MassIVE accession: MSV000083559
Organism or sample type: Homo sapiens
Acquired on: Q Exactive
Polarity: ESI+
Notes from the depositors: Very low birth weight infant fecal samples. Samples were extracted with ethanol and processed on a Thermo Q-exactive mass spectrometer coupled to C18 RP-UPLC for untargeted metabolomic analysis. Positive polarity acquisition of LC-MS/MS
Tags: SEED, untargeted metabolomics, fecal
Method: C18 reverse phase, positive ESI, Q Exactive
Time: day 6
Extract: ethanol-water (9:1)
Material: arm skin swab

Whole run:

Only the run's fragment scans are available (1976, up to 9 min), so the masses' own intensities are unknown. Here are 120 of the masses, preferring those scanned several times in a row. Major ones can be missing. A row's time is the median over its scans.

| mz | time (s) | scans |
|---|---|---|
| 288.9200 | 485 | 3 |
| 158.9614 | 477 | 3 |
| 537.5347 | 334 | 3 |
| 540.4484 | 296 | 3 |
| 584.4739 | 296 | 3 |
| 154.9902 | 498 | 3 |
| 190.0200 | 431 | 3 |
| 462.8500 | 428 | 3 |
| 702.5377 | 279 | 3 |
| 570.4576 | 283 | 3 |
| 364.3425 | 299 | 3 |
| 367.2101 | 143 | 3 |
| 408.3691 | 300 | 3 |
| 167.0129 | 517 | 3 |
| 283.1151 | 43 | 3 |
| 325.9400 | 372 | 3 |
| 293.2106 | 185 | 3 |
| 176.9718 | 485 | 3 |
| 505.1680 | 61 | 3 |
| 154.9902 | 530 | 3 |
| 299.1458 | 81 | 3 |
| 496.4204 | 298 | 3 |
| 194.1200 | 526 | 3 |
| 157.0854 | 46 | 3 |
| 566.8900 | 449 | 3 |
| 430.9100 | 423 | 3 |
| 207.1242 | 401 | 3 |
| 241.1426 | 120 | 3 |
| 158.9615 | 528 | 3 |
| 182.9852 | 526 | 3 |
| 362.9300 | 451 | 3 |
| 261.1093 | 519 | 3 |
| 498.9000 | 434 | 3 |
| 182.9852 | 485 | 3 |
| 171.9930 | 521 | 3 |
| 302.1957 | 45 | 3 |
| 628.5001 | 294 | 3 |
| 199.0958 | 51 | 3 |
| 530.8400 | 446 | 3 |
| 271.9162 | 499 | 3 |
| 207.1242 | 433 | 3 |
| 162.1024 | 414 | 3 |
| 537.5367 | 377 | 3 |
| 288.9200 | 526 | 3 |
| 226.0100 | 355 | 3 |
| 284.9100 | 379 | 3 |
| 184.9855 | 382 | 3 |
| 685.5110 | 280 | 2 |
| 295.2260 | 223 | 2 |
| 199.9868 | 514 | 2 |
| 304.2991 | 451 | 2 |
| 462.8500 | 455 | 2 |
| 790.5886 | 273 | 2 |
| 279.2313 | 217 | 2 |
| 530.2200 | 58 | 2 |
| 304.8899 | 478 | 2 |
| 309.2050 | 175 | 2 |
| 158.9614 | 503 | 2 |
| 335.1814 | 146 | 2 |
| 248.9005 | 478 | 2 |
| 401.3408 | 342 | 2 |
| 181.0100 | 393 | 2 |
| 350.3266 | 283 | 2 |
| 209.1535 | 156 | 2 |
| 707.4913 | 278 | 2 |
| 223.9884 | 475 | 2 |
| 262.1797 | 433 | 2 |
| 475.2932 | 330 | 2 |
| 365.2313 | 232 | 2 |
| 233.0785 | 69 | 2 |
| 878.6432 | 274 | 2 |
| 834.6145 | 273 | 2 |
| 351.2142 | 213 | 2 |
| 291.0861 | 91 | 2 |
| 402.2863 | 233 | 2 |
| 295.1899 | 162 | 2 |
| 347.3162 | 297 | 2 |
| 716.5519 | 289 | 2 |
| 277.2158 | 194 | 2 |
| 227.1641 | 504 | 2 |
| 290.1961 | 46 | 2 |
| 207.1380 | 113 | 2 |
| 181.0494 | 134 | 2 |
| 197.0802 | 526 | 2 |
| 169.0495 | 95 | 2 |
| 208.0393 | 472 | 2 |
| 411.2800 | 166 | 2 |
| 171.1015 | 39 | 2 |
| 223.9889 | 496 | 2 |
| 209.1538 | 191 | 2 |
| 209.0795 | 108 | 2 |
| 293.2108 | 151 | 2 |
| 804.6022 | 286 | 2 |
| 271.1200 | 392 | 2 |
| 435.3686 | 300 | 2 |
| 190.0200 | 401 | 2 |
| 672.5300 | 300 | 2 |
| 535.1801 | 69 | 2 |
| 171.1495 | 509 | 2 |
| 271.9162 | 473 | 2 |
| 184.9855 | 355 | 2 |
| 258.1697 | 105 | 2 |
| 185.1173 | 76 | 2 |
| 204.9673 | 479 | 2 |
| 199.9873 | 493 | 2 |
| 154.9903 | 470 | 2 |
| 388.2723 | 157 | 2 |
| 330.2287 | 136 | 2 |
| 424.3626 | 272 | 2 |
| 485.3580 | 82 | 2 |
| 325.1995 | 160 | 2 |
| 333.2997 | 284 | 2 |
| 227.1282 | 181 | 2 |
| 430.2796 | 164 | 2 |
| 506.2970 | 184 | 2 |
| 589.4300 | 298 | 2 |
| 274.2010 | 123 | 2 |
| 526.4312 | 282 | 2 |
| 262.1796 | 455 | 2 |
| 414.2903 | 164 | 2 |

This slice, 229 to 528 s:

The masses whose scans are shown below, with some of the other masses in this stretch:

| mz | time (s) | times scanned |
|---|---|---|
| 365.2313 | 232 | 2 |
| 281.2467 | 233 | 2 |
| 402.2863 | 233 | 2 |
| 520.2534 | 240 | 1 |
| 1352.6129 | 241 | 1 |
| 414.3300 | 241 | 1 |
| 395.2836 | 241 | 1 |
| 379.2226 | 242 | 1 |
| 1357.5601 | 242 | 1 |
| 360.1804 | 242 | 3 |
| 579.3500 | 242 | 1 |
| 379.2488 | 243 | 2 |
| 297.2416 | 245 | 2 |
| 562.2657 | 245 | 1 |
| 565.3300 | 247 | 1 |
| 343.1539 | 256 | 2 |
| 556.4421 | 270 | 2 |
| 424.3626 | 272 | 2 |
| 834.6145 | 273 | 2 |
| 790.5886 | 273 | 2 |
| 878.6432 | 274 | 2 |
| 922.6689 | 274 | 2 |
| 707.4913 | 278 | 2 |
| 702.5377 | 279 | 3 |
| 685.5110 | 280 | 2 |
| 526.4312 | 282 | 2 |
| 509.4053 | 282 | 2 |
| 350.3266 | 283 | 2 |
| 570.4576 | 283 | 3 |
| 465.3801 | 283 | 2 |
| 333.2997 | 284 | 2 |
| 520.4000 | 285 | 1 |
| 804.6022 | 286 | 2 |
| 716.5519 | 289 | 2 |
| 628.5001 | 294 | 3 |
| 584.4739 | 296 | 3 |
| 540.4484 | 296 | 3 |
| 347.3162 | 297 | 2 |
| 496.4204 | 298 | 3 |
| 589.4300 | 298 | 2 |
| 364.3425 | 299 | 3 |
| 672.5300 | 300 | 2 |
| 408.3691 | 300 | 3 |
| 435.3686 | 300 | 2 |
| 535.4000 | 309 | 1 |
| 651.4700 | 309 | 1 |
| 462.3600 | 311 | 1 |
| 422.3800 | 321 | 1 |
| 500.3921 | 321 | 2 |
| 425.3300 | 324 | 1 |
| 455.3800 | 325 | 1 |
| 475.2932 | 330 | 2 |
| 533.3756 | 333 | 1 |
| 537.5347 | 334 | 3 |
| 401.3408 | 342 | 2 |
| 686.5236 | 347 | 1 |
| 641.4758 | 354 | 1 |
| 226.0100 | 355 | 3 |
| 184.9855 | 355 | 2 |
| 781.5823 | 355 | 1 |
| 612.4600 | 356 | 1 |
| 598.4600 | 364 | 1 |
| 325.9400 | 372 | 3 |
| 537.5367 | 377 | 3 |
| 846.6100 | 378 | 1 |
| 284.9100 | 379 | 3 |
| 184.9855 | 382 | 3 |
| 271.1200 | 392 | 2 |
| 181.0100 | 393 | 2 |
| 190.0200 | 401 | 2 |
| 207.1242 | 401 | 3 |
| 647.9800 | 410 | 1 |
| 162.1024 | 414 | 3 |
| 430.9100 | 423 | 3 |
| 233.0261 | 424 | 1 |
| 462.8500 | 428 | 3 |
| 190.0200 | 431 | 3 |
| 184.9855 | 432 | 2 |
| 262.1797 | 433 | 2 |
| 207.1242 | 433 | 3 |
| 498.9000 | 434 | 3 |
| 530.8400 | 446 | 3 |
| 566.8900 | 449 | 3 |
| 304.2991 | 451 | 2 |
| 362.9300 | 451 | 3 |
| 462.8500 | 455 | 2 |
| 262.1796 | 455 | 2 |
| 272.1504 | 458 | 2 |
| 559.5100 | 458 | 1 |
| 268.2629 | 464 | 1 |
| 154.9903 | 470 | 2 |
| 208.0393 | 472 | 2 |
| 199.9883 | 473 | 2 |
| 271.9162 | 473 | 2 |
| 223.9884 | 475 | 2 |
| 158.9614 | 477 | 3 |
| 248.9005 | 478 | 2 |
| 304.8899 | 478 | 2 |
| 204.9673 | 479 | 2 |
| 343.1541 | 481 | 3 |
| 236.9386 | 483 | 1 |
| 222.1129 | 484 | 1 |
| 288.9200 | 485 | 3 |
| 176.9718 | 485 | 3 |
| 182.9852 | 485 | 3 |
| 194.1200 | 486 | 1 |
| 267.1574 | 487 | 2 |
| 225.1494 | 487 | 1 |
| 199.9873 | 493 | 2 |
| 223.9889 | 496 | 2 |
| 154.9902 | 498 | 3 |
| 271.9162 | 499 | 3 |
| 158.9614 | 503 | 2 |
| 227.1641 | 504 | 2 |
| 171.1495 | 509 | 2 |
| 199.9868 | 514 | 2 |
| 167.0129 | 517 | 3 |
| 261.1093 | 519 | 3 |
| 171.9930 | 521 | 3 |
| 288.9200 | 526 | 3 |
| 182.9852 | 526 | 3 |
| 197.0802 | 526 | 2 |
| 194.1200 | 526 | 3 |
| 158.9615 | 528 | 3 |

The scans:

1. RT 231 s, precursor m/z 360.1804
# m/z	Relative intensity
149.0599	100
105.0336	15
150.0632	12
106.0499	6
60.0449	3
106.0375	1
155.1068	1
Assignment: Ion formula probably C20H26NO5+.
Annotated peaks:
m/z 105.0336 C7H5O+
m/z 106.0499 C3H8NO3+
m/z 149.0599 C9H9O2+

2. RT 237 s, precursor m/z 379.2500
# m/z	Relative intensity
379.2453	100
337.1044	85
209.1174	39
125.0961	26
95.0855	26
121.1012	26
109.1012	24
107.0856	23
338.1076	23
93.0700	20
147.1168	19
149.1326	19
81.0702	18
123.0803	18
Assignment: Ion formula probably C22H35O5+. This scan alone may not settle the call.
Annotated peaks:
m/z 81.0702 C6H9+
m/z 93.0700 C7H9+
m/z 95.0855 C7H11+
m/z 107.0856 C8H11+
m/z 109.1012 C8H13+
m/z 121.1012 C9H13+
m/z 125.0961 C8H13O+
m/z 147.1168 C11H15+
m/z 149.1326 C11H17+
m/z 209.1174 C12H17O3+
m/z 379.2453 C22H35O5+ (precursor)

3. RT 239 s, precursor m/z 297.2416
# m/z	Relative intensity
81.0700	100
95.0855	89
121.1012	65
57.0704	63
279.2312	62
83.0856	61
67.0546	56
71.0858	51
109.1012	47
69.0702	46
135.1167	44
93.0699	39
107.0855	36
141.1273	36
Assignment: The ion is C18H33O3+.
Annotated peaks:
m/z 57.0704 C4H9+
m/z 67.0546 C5H7+
m/z 69.0702 C5H9+
m/z 71.0858 C5H11+
m/z 81.0700 C6H9+
m/z 83.0856 C6H11+
m/z 93.0699 C7H9+
m/z 95.0855 C7H11+
m/z 107.0855 C8H11+
m/z 109.1012 C8H13+
m/z 121.1012 C9H13+
m/z 135.1167 C10H15+
m/z 141.1273 C9H17O+
m/z 279.2312 C18H31O2+ loss of H2O

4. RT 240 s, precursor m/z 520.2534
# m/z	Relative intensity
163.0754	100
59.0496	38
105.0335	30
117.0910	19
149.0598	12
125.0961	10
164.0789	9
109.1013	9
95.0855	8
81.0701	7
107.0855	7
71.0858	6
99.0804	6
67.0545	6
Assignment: Ion C27H38NO9+, likely [M+NH4]+ of C27H34O9; structure open. Class: Benzene and substituted derivatives. This scan alone may not settle the call.
Annotated peaks:
m/z 59.0496 C3H7O+
m/z 67.0545 C5H7+
m/z 71.0858 C5H11+
m/z 81.0701 C6H9+
m/z 95.0855 C7H11+
m/z 99.0804 C6H11O+
m/z 105.0335 C7H5O+
m/z 107.0855 C8H11+
m/z 109.1013 C8H13+
m/z 117.0910 C6H13O2+
m/z 125.0961 C8H13O+
m/z 149.0598 C9H9O2+
m/z 163.0754 C10H11O2+

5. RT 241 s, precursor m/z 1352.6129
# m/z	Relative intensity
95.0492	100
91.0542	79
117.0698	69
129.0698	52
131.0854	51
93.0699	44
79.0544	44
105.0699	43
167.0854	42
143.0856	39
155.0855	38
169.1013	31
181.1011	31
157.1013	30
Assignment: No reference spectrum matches. Formula: undetermined. Small ions: 169.1013 C13H13+, 157.1013 C12H13+, 155.0855 C12H11+, 143.0856 C11H11+, 131.0854 C10H11+, 129.0698 C10H9+, 117.0698 C9H9+, 105.0699 C8H9+, 93.0699 C7H9+, 91.0542 C7H7+, 79.0544 C6H7+. Often a marker: 91.0542 (benzyl or tropylium); isomers are possible.

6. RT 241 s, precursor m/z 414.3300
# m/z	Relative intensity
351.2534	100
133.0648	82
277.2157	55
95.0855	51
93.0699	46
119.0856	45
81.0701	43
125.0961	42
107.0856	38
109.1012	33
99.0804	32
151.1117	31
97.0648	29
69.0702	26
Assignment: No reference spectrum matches. Formula: undetermined. Small ions: 119.0856 C9H11+, 109.1012 C8H13+, 107.0856 C8H11+, 95.0855 C7H11+, 93.0699 C7H9+, 81.0701 C6H9+, 69.0702 C5H9+.

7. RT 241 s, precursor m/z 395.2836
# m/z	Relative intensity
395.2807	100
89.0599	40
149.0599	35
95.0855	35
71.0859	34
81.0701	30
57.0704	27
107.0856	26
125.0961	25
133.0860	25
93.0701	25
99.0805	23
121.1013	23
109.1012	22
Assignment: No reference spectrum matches. Formula: undetermined. Small ions: 121.1013 C9H13+, 109.1012 C8H13+, 107.0856 C8H11+, 95.0855 C7H11+, 93.0701 C7H9+, 89.0599 C4H9O2+, 81.0701 C6H9+, 71.0859 C5H11+, 57.0704 C4H9+. Often a marker: 89.0599 (polyethylene glycol unit); isomers are possible.

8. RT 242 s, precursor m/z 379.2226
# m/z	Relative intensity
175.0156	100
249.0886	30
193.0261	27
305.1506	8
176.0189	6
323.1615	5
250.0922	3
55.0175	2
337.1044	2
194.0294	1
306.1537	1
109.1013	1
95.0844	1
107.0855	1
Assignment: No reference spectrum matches. Ranked ion formulas (unconfirmed): C18H36O6P+ 0.16.

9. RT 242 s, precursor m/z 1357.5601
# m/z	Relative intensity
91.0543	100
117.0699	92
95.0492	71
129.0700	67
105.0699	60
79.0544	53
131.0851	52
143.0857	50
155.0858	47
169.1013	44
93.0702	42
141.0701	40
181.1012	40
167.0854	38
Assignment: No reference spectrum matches. Formula: undetermined. Small ions: 169.1013 C13H13+, 155.0858 C12H11+, 143.0857 C11H11+, 141.0701 C11H9+, 131.0851 C10H11+, 129.0700 C10H9+, 117.0699 C9H9+, 105.0699 C8H9+, 93.0702 C7H9+, 91.0543 C7H7+, 79.0544 C6H7+. Often a marker: 91.0543 (benzyl or tropylium); isomers are possible.

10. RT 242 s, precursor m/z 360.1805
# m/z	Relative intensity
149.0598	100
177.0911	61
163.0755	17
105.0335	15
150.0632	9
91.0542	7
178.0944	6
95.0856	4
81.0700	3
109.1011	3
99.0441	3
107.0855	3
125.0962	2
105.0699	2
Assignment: Ion C20H26NO5+, likely [M+NH4]+ of C20H22O5; structure open.
Annotated peaks:
m/z 91.0542 C7H7+
m/z 105.0335 C7H5O+
m/z 149.0598 C9H9O2+
m/z 163.0755 C10H11O2+
m/z 177.0911 C11H13O2+
Chance of each structure for C20H22O5 [M+NH4]+:
Di(propylene glycol) dibenzoate, CC(COCC(C)OC(=O)c1ccccc1)OC(=O)c1ccccc1, p=0.05
O=C(CCc1ccccc1)OCCOCCOC(=O)c1ccccc1 (in silico), p=0.05
none of these, p=0.90

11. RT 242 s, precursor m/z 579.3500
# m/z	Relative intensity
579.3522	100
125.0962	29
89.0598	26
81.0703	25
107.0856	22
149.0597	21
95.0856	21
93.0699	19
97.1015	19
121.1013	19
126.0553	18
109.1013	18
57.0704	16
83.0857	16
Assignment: Ion formula probably C30H52NaO9+. Another ion of the same compound would help confirm this.
Annotated peaks:
m/z 57.0704 C4H9+
m/z 81.0703 C6H9+
m/z 83.0857 C6H11+
m/z 89.0598 C4H9O2+
m/z 93.0699 C7H9+
m/z 95.0856 C7H11+
m/z 97.1015 C7H13+
m/z 107.0856 C8H11+
m/z 109.1013 C8H13+
m/z 121.1013 C9H13+
m/z 125.0962 C8H13O+
m/z 149.0597 C9H9O2+
m/z 579.3522 C30H52NaO9+ (precursor)

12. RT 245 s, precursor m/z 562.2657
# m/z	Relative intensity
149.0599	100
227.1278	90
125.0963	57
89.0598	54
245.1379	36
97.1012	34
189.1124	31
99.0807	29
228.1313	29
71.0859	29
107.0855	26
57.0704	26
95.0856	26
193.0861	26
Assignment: Ion formula probably C29H40NO10+.
Annotated peaks:
m/z 57.0704 C4H9+
m/z 71.0859 C5H11+
m/z 89.0598 C4H9O2+
m/z 95.0856 C7H11+
m/z 97.1012 C7H13+
m/z 99.0807 C6H11O+
m/z 107.0855 C8H11+
m/z 125.0963 C8H13O+
m/z 149.0599 C9H9O2+
m/z 189.1124 C9H17O4+
m/z 193.0861 C11H13O3+
m/z 227.1278 C12H19O4+
m/z 245.1379 C12H21O5+

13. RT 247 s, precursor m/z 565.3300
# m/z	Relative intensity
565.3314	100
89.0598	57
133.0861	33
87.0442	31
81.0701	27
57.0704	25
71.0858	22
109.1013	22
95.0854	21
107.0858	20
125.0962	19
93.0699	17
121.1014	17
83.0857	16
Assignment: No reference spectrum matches. Ranked ion formulas (unconfirmed): C31H50O7P+ 0.26. Small ions: 121.1014 C9H13+, 109.1013 C8H13+, 107.0858 C8H11+, 95.0854 C7H11+, 93.0699 C7H9+, 89.0598 C4H9O2+, 87.0442 C4H7O2+, 83.0857 C6H11+, 81.0701 C6H9+, 71.0858 C5H11+, 57.0704 C4H9+. Often a marker: 89.0598 (polyethylene glycol unit); isomers are possible.

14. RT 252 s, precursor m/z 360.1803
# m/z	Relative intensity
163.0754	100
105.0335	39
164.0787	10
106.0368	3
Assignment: [M+NH4]+ of C20H22O5; best candidate, uncertain: Di(propylene glycol) dibenzoate, CC(COCC(C)OC(=O)c1ccccc1)OC(=O)c1ccccc1. Class: Benzene and substituted derivatives.
Annotated peaks:
m/z 105.0335 C7H5O+
m/z 163.0754 C10H11O2+
Chance of each structure for C20H22O5 [M+NH4]+:
Di(propylene glycol) dibenzoate, CC(COCC(C)OC(=O)c1ccccc1)OC(=O)c1ccccc1, p=0.63
2-(2-benzoyloxypropoxy)propyl benzoate, CC(COC(=O)c1ccccc1)OCC(C)OC(=O)c1ccccc1, p=0.14
2-(1-benzoyloxypropan-2-yloxy)propyl benzoate, CC(COC(=O)c1ccccc1)OC(C)COC(=O)c1ccccc1, p=0.06
3-(3-benzoyloxypropoxy)propyl benzoate, O=C(OCCCOCCCOC(=O)c1ccccc1)c1ccccc1, p=0.04
none of these, p=0.13

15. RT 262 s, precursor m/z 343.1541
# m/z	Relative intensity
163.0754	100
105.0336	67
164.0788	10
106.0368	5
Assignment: [M+H]+ of C20H22O5; best candidate, uncertain: Di(propylene glycol) dibenzoate, CC(COCC(C)OC(=O)c1ccccc1)OC(=O)c1ccccc1. Class: Benzene and substituted derivatives.
Annotated peaks:
m/z 105.0336 C7H5O+
m/z 163.0754 C10H11O2+
Chance of each structure for C20H22O5 [M+H]+:
Di(propylene glycol) dibenzoate, CC(COCC(C)OC(=O)c1ccccc1)OC(=O)c1ccccc1, p=0.61
2-(2-benzoyloxypropoxy)propyl benzoate, CC(COC(=O)c1ccccc1)OCC(C)OC(=O)c1ccccc1, p=0.11
3-(3-benzoyloxypropoxy)propyl benzoate, O=C(OCCCOCCCOC(=O)c1ccccc1)c1ccccc1, p=0.10
2-(1-benzoyloxypropan-2-yloxy)propyl benzoate, CC(COC(=O)c1ccccc1)OC(C)COC(=O)c1ccccc1, p=0.09
none of these, p=0.09

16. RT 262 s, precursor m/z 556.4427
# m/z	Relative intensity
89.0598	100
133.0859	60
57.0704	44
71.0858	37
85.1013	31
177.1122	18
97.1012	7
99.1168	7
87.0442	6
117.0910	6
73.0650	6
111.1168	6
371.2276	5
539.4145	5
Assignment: [M+NH4]+ of C28H58O9; probably Octaethylene glycol monododecyl ether, CCCCCCCCCCCCOCCOCCOCCOCCOCCOCCOCCOCCO or a near isomer.
Annotated peaks:
m/z 57.0704 C4H9+
m/z 71.0858 C5H11+
m/z 73.0650 C4H9O+
m/z 85.1013 C6H13+
m/z 87.0442 C4H7O2+
m/z 89.0598 C4H9O2+
m/z 97.1012 C7H13+
m/z 99.1168 C7H15+
m/z 111.1168 C8H15+
m/z 117.0910 C6H13O2+
m/z 133.0859 C6H13O3+
m/z 177.1122 C8H17O4+
m/z 371.2276 C16H35O9+
m/z 539.4145 C28H59O9+ loss of NH3

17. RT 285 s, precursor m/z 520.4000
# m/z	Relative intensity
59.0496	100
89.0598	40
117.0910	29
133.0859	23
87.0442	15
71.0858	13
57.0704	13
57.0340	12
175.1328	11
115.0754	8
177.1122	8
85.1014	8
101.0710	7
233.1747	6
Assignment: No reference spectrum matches. Formula: undetermined. Small ions: 101.0710 C4H9N2O+, 89.0598 C4H9O2+, 87.0442 C4H7O2+, 85.1014 C6H13+, 71.0858 C5H11+, 59.0496 C3H7O+, 57.0704 C4H9+, 57.0340 C3H5O+. Often a marker: 89.0598 (polyethylene glycol unit); isomers are possible.

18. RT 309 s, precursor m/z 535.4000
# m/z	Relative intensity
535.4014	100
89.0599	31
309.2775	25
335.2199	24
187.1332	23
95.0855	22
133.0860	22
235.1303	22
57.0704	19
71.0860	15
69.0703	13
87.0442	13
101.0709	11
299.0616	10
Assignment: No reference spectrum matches. Formula: undetermined. Small ions: 101.0709 C4H9N2O+, 95.0855 C7H11+, 89.0599 C4H9O2+, 87.0442 C4H7O2+, 71.0860 C5H11+, 69.0703 C5H9+, 57.0704 C4H9+. Often a marker: 89.0599 (polyethylene glycol unit); isomers are possible.

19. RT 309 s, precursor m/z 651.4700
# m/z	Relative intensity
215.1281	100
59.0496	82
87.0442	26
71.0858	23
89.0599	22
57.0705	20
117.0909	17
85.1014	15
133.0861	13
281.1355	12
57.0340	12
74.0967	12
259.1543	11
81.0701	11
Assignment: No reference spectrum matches. Ranked ion formulas (unconfirmed): C33H68N2O8P+ 0.12. Small ions: 89.0599 C4H9O2+, 87.0442 C4H7O2+, 85.1014 C6H13+, 81.0701 C6H9+, 74.0967 C4H12N+, 71.0858 C5H11+, 59.0496 C3H7O+, 57.0705 C4H9+, 57.0340 C3H5O+. Often a marker: 89.0599 (polyethylene glycol unit); isomers are possible.

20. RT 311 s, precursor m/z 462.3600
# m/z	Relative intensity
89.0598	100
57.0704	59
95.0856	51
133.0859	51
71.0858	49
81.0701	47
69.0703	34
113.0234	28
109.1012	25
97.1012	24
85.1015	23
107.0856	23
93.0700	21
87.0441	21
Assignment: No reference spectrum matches. Formula: undetermined. Small ions: 113.0234 C5H5O3+, 109.1012 C8H13+, 107.0856 C8H11+, 97.1012 C7H13+, 95.0856 C7H11+, 93.0700 C7H9+, 89.0598 C4H9O2+, 87.0441 C4H7O2+, 85.1015 C6H13+, 81.0701 C6H9+, 71.0858 C5H11+, 69.0703 C5H9+, 57.0704 C4H9+. Often a marker: 89.0598 (polyethylene glycol unit); isomers are possible.

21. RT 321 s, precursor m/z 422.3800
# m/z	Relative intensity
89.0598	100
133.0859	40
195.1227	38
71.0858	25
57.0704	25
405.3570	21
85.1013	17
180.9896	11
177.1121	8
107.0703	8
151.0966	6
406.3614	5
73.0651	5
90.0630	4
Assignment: Tentatively 2-[2-[2-(2-pentadecoxyethoxy)ethoxy]ethoxy]ethanol, CCCCCCCCCCCCCCCOCCOCCOCCOCCO or a related isomer (C23H48O5, [M+NH4]+). Class: Organooxygen compounds.
Annotated peaks:
m/z 57.0704 C4H9+
m/z 71.0858 C5H11+
m/z 73.0651 C4H9O+
m/z 85.1013 C6H13+
m/z 107.0703 C4H11O3+
m/z 151.0966 C6H15O4+
m/z 195.1227 C8H19O5+
m/z 405.3570 C23H49O5+ loss of NH3

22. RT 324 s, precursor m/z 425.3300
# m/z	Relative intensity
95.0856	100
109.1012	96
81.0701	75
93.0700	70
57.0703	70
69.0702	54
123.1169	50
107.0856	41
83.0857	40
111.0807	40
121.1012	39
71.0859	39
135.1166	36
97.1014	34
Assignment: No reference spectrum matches. Formula: undetermined. Small ions: 135.1166 C10H15+, 123.1169 C9H15+, 121.1012 C9H13+, 109.1012 C8H13+, 107.0856 C8H11+, 97.1014 C7H13+, 95.0856 C7H11+, 93.0700 C7H9+, 83.0857 C6H11+, 81.0701 C6H9+, 71.0859 C5H11+, 69.0702 C5H9+, 57.0703 C4H9+.

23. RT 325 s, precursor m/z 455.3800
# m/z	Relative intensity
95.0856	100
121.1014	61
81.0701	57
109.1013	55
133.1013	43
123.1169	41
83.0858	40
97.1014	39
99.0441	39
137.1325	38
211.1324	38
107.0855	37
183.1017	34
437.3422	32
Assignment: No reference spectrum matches. Formula: undetermined. Small ions: 137.1325 C10H17+, 133.1013 C10H13+, 123.1169 C9H15+, 121.1014 C9H13+, 109.1013 C8H13+, 107.0855 C8H11+, 97.1014 C7H13+, 95.0856 C7H11+, 83.0858 C6H11+, 81.0701 C6H9+.

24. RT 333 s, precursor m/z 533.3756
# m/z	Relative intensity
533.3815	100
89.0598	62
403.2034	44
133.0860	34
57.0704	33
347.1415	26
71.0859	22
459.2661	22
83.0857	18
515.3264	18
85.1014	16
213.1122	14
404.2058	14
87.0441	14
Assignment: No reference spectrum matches. Formula: undetermined. Small ions: 89.0598 C4H9O2+, 87.0441 C4H7O2+, 85.1014 C6H13+, 83.0857 C6H11+, 71.0859 C5H11+, 57.0704 C4H9+. Often a marker: 89.0598 (polyethylene glycol unit); isomers are possible.

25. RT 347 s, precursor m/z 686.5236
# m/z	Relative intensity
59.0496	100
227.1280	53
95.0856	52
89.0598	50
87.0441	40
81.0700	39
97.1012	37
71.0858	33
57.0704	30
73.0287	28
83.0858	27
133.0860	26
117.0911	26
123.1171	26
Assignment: Ion formula probably C38H72NO9+.
Annotated peaks:
m/z 57.0704 C4H9+
m/z 59.0496 C3H7O+
m/z 71.0858 C5H11+
m/z 73.0287 C3H5O2+
m/z 81.0700 C6H9+
m/z 83.0858 C6H11+
m/z 87.0441 C4H7O2+
m/z 95.0856 C7H11+
m/z 97.1012 C7H13+
m/z 117.0911 C6H13O2+
m/z 123.1171 C9H15+
m/z 227.1280 C12H19O4+

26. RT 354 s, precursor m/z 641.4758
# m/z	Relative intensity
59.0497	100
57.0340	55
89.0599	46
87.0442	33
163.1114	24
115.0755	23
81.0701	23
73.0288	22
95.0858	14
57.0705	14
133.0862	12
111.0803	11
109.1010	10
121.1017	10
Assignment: Ion formula probably C38H66NaO6+. Another ion of the same compound would help confirm this.
Annotated peaks:
m/z 57.0340 C3H5O+
m/z 57.0705 C4H9+
m/z 59.0497 C3H7O+
m/z 73.0288 C3H5O2+
m/z 81.0701 C6H9+
m/z 87.0442 C4H7O2+
m/z 95.0858 C7H11+
m/z 109.1010 C8H13+
m/z 111.0803 C7H11O+
m/z 115.0755 C6H11O2+
m/z 121.1017 C9H13+
m/z 163.1114 C11H15O+

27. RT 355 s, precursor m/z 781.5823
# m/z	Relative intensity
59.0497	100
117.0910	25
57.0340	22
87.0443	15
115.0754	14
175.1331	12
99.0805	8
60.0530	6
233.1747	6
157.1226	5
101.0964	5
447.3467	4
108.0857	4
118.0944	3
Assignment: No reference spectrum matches. Formula: undetermined. Small ions: 87.0443 C4H7O2+, 59.0497 C3H7O+, 57.0340 C3H5O+.

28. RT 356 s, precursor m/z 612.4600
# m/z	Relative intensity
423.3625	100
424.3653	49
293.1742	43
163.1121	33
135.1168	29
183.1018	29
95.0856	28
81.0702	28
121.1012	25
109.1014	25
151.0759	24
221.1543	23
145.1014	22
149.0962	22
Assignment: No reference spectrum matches. Formula: undetermined. Small ions: 145.1014 C11H13+, 135.1168 C10H15+, 121.1012 C9H13+, 109.1014 C8H13+, 95.0856 C7H11+, 81.0702 C6H9+.

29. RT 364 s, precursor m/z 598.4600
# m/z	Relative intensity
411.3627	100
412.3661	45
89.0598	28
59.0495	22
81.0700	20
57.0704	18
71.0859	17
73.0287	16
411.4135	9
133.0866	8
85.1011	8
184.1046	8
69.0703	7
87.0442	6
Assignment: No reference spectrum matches. Formula: undetermined. Small ions: 133.0866 C6H13O3+, 89.0598 C4H9O2+, 87.0442 C4H7O2+, 85.1011 C6H13+, 81.0700 C6H9+, 73.0287 C3H5O2+, 71.0859 C5H11+, 69.0703 C5H9+, 59.0495 C3H7O+, 57.0704 C4H9+. Often a marker: 89.0598 (polyethylene glycol unit); isomers are possible.

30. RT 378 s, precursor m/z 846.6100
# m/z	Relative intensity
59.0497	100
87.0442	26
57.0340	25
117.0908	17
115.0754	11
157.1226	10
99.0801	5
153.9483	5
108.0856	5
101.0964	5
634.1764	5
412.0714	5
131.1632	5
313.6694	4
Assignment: Ion formula probably C42H88NO15+.
Annotated peaks:
m/z 57.0340 C3H5O+
m/z 59.0497 C3H7O+
m/z 87.0442 C4H7O2+
m/z 99.0801 C6H11O+
m/z 101.0964 C6H13O+
m/z 115.0754 C6H11O2+
m/z 117.0908 C6H13O2+
m/z 157.1226 C9H17O2+
Chance of each structure for C42H84O15 [M+NH4]+:
CC(O)COC(C)COC(C)COC(C)COC(C)COC(C)COC(C)COC(C)COC(C)COC(C)COC(C)COC(C)COC(C)COCC1CO1 (in silico), p=0.07
CC(CO)OCC(C)OCC(C)OCC(C)OCC(C)OCC(C)OCC(C)OCC(C)OCC(C)OCC(C)OCC(C)OCC(C)OCC(C)OCC1CO1 (in silico), p=0.03
none of these, p=0.90

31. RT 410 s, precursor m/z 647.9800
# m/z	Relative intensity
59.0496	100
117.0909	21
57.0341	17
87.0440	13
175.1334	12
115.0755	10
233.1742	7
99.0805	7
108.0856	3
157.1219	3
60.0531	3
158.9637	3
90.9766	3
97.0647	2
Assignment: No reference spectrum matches. Formula: undetermined. Small ions: 87.0440 C4H7O2+, 59.0496 C3H7O+, 57.0341 C3H5O+.

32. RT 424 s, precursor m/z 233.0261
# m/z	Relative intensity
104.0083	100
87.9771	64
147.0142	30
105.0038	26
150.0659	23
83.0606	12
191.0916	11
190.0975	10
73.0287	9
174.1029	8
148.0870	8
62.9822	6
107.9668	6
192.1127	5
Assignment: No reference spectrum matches. Formula: undetermined. Small ions: 73.0287 C3H5O2+.

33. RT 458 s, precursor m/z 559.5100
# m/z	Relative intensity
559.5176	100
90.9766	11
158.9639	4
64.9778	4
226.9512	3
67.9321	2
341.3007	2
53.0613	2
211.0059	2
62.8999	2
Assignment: Likely inorganic or metal-containing ion.

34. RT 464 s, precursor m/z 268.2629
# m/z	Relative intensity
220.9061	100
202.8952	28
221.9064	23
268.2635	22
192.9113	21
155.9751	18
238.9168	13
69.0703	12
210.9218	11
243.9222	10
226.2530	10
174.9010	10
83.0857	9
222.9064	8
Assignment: Ion formula probably C17H34NO+. This scan alone may not settle the call. Some main peaks are unassigned, so the spectrum may be mixed.

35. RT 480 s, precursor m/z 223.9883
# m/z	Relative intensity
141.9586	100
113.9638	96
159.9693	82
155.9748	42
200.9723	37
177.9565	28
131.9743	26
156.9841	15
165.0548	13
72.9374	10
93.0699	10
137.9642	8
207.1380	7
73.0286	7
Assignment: Likely inorganic or metal-containing ion.

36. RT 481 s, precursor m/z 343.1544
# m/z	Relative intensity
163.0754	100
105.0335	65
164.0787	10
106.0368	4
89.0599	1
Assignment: [M+H]+ of C20H22O5; best candidate, uncertain: Di(propylene glycol) dibenzoate, CC(COCC(C)OC(=O)c1ccccc1)OC(=O)c1ccccc1. Class: Benzene and substituted derivatives.
Annotated peaks:
m/z 105.0335 C7H5O+
m/z 163.0754 C10H11O2+
Chance of each structure for C20H22O5 [M+H]+:
Di(propylene glycol) dibenzoate, CC(COCC(C)OC(=O)c1ccccc1)OC(=O)c1ccccc1, p=0.61
2-(2-benzoyloxypropoxy)propyl benzoate, CC(COC(=O)c1ccccc1)OCC(C)OC(=O)c1ccccc1, p=0.11
3-(3-benzoyloxypropoxy)propyl benzoate, O=C(OCCCOCCCOC(=O)c1ccccc1)c1ccccc1, p=0.10
2-(1-benzoyloxypropan-2-yloxy)propyl benzoate, CC(COC(=O)c1ccccc1)OC(C)COC(=O)c1ccccc1, p=0.09
none of these, p=0.09

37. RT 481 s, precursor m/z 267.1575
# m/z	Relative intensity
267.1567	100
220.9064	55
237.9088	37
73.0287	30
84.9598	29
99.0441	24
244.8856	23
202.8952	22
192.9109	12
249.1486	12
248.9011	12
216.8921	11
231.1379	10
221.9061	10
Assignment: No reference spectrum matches. Formula: undetermined. Small ions: 73.0287 C3H5O2+.

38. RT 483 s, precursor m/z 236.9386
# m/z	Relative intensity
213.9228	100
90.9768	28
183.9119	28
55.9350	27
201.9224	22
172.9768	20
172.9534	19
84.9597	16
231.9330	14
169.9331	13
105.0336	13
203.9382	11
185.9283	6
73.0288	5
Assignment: Likely inorganic or metal-containing ion.

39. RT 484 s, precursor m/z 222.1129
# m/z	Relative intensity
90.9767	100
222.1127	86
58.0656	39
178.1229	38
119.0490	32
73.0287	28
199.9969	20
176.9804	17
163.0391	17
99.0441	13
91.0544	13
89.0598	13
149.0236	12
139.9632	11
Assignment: Ion formula probably C12H16NO3+.
Annotated peaks:
m/z 58.0656 C3H8N+
m/z 73.0287 C3H5O2+
m/z 91.0544 C7H7+
m/z 99.0441 C5H7O2+
m/z 119.0490 C8H7O+
m/z 149.0236 C8H5O3+ loss of C4H11N
m/z 163.0391 C9H7O3+ loss of C3H9N
m/z 178.1229 C11H16NO+ loss of CO2
m/z 222.1127 C12H16NO3+ (precursor)

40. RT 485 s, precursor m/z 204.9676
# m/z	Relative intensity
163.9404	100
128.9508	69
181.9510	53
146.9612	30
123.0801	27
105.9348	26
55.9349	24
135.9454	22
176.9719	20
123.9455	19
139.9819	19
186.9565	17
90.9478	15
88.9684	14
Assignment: Likely inorganic or metal-containing ion.

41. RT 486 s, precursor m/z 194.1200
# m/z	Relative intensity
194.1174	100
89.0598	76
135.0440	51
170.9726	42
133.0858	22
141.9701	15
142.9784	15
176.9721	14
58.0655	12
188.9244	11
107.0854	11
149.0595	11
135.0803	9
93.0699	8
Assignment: Ion C11H16NO2+, likely [M+H]+ of C11H15NO2; structure open.
Annotated peaks:
m/z 58.0655 C3H8N+
m/z 93.0699 C7H9+
m/z 107.0854 C8H11+ loss of C3H5NO2
m/z 135.0440 C8H7O2+ loss of C3H9N
m/z 135.0803 C9H11O+ loss of C2H5NO
m/z 149.0595 C9H9O2+ loss of C2H7N
m/z 194.1174 C11H16NO2+ (precursor)

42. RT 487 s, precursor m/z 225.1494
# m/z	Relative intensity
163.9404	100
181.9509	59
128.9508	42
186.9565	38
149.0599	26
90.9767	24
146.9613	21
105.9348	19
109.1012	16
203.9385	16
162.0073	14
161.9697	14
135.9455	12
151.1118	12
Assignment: Ion formula probably C13H21O3+. This scan alone may not settle the call. Some main peaks are unassigned, so the spectrum may be mixed.

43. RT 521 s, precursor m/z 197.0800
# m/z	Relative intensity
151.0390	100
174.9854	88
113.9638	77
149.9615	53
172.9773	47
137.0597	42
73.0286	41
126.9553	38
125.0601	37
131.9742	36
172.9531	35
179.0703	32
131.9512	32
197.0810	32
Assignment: Ion formula probably C10H13O4+.

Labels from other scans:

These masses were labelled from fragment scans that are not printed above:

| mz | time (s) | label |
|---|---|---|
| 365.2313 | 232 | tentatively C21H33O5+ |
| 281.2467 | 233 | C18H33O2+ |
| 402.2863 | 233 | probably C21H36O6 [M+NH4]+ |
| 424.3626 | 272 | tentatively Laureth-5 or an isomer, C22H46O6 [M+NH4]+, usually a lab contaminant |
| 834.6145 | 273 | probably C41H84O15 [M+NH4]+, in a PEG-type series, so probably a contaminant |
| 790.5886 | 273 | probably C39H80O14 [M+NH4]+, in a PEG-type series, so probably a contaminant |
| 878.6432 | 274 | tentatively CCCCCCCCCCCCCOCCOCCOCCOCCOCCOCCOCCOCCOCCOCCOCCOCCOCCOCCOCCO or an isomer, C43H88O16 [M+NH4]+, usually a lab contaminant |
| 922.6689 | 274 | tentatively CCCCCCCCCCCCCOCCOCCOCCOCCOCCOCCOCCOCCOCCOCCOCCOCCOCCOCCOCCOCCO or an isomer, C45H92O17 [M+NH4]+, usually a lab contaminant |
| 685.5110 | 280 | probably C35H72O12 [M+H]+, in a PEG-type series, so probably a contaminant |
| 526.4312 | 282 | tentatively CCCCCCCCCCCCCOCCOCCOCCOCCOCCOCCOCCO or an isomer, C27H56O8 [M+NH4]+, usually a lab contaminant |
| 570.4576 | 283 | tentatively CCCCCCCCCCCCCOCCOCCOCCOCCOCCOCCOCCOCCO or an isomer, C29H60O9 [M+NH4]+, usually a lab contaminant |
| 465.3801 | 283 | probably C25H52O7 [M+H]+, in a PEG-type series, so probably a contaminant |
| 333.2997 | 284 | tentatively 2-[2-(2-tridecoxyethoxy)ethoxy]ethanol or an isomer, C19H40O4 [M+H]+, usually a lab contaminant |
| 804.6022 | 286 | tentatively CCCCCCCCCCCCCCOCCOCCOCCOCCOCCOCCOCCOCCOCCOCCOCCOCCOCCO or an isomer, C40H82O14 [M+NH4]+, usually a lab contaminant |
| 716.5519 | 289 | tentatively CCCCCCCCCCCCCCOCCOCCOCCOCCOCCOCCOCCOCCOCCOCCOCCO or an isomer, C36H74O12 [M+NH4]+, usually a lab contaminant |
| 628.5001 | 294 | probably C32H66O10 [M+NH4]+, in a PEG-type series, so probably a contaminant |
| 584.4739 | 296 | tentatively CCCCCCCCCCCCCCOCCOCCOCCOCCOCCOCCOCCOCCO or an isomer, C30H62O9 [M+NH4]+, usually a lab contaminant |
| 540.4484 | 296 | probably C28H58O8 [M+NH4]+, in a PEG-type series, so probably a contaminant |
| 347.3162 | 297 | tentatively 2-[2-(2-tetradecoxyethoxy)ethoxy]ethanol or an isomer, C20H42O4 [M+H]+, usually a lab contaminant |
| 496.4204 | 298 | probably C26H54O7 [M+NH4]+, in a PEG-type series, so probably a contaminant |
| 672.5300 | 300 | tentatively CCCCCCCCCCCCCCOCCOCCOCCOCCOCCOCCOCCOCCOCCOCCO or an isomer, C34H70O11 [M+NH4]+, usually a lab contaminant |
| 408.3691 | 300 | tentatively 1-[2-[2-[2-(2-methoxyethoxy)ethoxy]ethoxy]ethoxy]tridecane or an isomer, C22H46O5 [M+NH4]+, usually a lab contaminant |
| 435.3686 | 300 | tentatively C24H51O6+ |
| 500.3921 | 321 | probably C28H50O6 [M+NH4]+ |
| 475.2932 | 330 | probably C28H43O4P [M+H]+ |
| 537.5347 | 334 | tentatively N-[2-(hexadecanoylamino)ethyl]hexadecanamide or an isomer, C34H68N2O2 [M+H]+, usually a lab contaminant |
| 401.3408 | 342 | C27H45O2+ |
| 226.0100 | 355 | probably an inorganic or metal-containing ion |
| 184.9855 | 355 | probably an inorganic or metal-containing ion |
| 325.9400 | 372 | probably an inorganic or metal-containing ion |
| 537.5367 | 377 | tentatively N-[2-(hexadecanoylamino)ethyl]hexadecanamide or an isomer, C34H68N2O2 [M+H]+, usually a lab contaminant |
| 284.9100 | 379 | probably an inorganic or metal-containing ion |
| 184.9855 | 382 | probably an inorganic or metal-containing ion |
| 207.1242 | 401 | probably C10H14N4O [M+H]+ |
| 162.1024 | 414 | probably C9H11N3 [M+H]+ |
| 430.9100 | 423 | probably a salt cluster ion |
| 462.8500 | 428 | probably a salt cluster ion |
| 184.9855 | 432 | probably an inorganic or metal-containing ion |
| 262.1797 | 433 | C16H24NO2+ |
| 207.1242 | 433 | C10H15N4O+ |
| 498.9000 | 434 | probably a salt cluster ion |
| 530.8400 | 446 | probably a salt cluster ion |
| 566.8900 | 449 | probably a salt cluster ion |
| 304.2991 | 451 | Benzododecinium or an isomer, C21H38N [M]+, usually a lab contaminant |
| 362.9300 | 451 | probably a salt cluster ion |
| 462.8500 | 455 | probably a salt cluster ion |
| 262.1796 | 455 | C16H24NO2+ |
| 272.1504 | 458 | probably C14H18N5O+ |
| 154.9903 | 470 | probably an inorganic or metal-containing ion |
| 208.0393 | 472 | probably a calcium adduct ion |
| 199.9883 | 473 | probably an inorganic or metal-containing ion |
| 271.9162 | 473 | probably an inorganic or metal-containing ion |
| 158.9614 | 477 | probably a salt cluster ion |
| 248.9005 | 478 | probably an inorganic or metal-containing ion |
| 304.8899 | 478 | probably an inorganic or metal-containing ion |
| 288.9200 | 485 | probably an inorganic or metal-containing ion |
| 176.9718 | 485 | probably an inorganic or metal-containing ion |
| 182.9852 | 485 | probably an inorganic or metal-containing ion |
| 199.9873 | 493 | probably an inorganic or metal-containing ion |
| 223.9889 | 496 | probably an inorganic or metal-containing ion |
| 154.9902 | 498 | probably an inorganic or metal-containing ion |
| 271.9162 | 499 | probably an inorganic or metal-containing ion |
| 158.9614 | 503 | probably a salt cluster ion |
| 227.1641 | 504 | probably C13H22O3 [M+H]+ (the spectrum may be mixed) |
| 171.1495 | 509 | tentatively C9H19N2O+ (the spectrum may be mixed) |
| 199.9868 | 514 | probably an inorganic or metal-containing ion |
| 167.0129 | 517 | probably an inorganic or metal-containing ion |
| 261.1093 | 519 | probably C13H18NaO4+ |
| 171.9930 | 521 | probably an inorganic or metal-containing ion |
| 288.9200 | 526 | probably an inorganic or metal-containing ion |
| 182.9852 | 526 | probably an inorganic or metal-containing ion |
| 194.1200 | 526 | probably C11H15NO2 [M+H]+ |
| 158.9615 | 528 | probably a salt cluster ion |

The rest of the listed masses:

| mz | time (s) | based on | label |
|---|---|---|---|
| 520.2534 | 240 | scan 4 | probably C27H34O9 [M+NH4]+ |
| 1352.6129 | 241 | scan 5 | unknown |
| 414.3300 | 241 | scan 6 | unknown |
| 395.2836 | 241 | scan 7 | unknown |
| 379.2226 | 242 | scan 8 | unknown |
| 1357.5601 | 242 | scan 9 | unknown |
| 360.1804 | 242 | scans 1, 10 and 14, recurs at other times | tentatively Di(propylene glycol) dibenzoate, C20H22O5 [M+NH4]+, usually a lab contaminant (perhaps background, or a peak's tail) |
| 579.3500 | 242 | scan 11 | tentatively C30H52NaO9+ |
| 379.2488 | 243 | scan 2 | tentatively C22H35O5+ |
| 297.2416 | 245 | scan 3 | C18H33O3+ |
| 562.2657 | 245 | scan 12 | tentatively C29H40NO10+ |
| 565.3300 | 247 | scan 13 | unknown |
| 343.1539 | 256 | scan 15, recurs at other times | tentatively Di(propylene glycol) dibenzoate, C20H22O5 [M+H]+, usually a lab contaminant (perhaps background, or a peak's tail) |
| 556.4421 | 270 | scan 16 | likely Octaethylene glycol monododecyl ether or an isomer, C28H58O9 [M+NH4]+, usually a lab contaminant |
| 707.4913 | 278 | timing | probably [M+Na]+ of the molecule that gives 685.5110 (C35H72O12), in a PEG-type series, so probably a contaminant |
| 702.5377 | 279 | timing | probably [M+NH4]+ of the molecule that gives 685.5110 (C35H72O12), in a PEG-type series, so probably a contaminant |
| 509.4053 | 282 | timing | probably [M+H]+ of the molecule that gives 526.4312 (tentatively CCCCCCCCCCCCCOCCOCCOCCOCCOCCOCCOCCO or an isomer), usually a lab contaminant |
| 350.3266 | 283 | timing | probably [M+NH4]+ of the molecule that gives 333.2997 (tentatively 2-[2-(2-tridecoxyethoxy)ethoxy]ethanol or an isomer), usually a lab contaminant |
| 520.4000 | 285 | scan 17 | unknown |
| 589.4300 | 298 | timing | probably [M+Na]+ of the molecule that gives 584.4739 (tentatively CCCCCCCCCCCCCCOCCOCCOCCOCCOCCOCCOCCOCCO or an isomer), usually a lab contaminant |
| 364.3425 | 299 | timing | probably [M+NH4]+ of the molecule that gives 347.3162 (tentatively 2-[2-(2-tetradecoxyethoxy)ethoxy]ethanol or an isomer), usually a lab contaminant |
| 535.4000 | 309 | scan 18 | unknown |
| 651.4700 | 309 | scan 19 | unknown |
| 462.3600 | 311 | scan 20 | unknown |
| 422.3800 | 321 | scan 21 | tentatively 2-[2-[2-(2-pentadecoxyethoxy)ethoxy]ethoxy]ethanol or an isomer, C23H48O5 [M+NH4]+, usually a lab contaminant |
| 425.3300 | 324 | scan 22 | unknown |
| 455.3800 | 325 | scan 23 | unknown |
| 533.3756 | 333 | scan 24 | unknown |
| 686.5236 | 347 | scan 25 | tentatively C38H72NO9+ |
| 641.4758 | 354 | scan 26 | tentatively C38H66NaO6+ |
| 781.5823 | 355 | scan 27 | unknown |
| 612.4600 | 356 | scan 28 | unknown |
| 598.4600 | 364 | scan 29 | unknown |
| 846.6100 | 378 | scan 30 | tentatively C42H88NO15+ |
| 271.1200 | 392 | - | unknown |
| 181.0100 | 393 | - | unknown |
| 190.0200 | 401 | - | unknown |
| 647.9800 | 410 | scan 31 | unknown |
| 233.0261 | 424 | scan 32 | unknown |
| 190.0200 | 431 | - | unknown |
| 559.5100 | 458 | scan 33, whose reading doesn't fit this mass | unknown |
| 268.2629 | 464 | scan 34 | tentatively C17H34NO+ (the spectrum may be mixed) |
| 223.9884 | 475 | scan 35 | probably an inorganic or metal-containing ion |
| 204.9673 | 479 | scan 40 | probably an inorganic or metal-containing ion |
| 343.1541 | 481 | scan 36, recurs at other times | tentatively Di(propylene glycol) dibenzoate, C20H22O5 [M+H]+, usually a lab contaminant (perhaps background, or a peak's tail) |
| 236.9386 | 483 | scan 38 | probably an inorganic or metal-containing ion |
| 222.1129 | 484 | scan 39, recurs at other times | tentatively C12H16NO3+ (perhaps background, or a peak's tail) |
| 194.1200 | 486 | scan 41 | probably C11H15NO2 [M+H]+ |
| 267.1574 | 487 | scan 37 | unknown |
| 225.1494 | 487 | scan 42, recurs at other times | tentatively C13H21O3+ (the spectrum may be mixed) (perhaps background, or a peak's tail) |
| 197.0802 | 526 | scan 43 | tentatively C10H13O4+ |

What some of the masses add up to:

- At 280 s, 3 masses probably come from one molecule, C35H72O12, in a PEG-type series, so probably a contaminant: 685.5110 [M+H]+, 707.4913 [M+Na]+ and 702.5377 [M+NH4]+.
- At 282 s, 2 masses probably come from one molecule, tentatively CCCCCCCCCCCCCOCCOCCOCCOCCOCCOCCOCCO or an isomer (C27H56O8), usually a lab contaminant: 526.4312 [M+NH4]+ and 509.4053 [M+H]+.
- At 284 s, 2 masses probably come from one molecule, tentatively 2-[2-(2-tridecoxyethoxy)ethoxy]ethanol or an isomer (C19H40O4), usually a lab contaminant: 333.2997 [M+H]+ and 350.3266 [M+NH4]+.
- At 296 s, 2 masses probably come from one molecule, tentatively CCCCCCCCCCCCCCOCCOCCOCCOCCOCCOCCOCCOCCO or an isomer (C30H62O9), usually a lab contaminant: 584.4739 [M+NH4]+ and 589.4300 [M+Na]+.
- At 297 s, 2 masses probably come from one molecule, tentatively 2-[2-(2-tetradecoxyethoxy)ethoxy]ethanol or an isomer (C20H42O4), usually a lab contaminant: 347.3162 [M+H]+ and 364.3425 [M+NH4]+.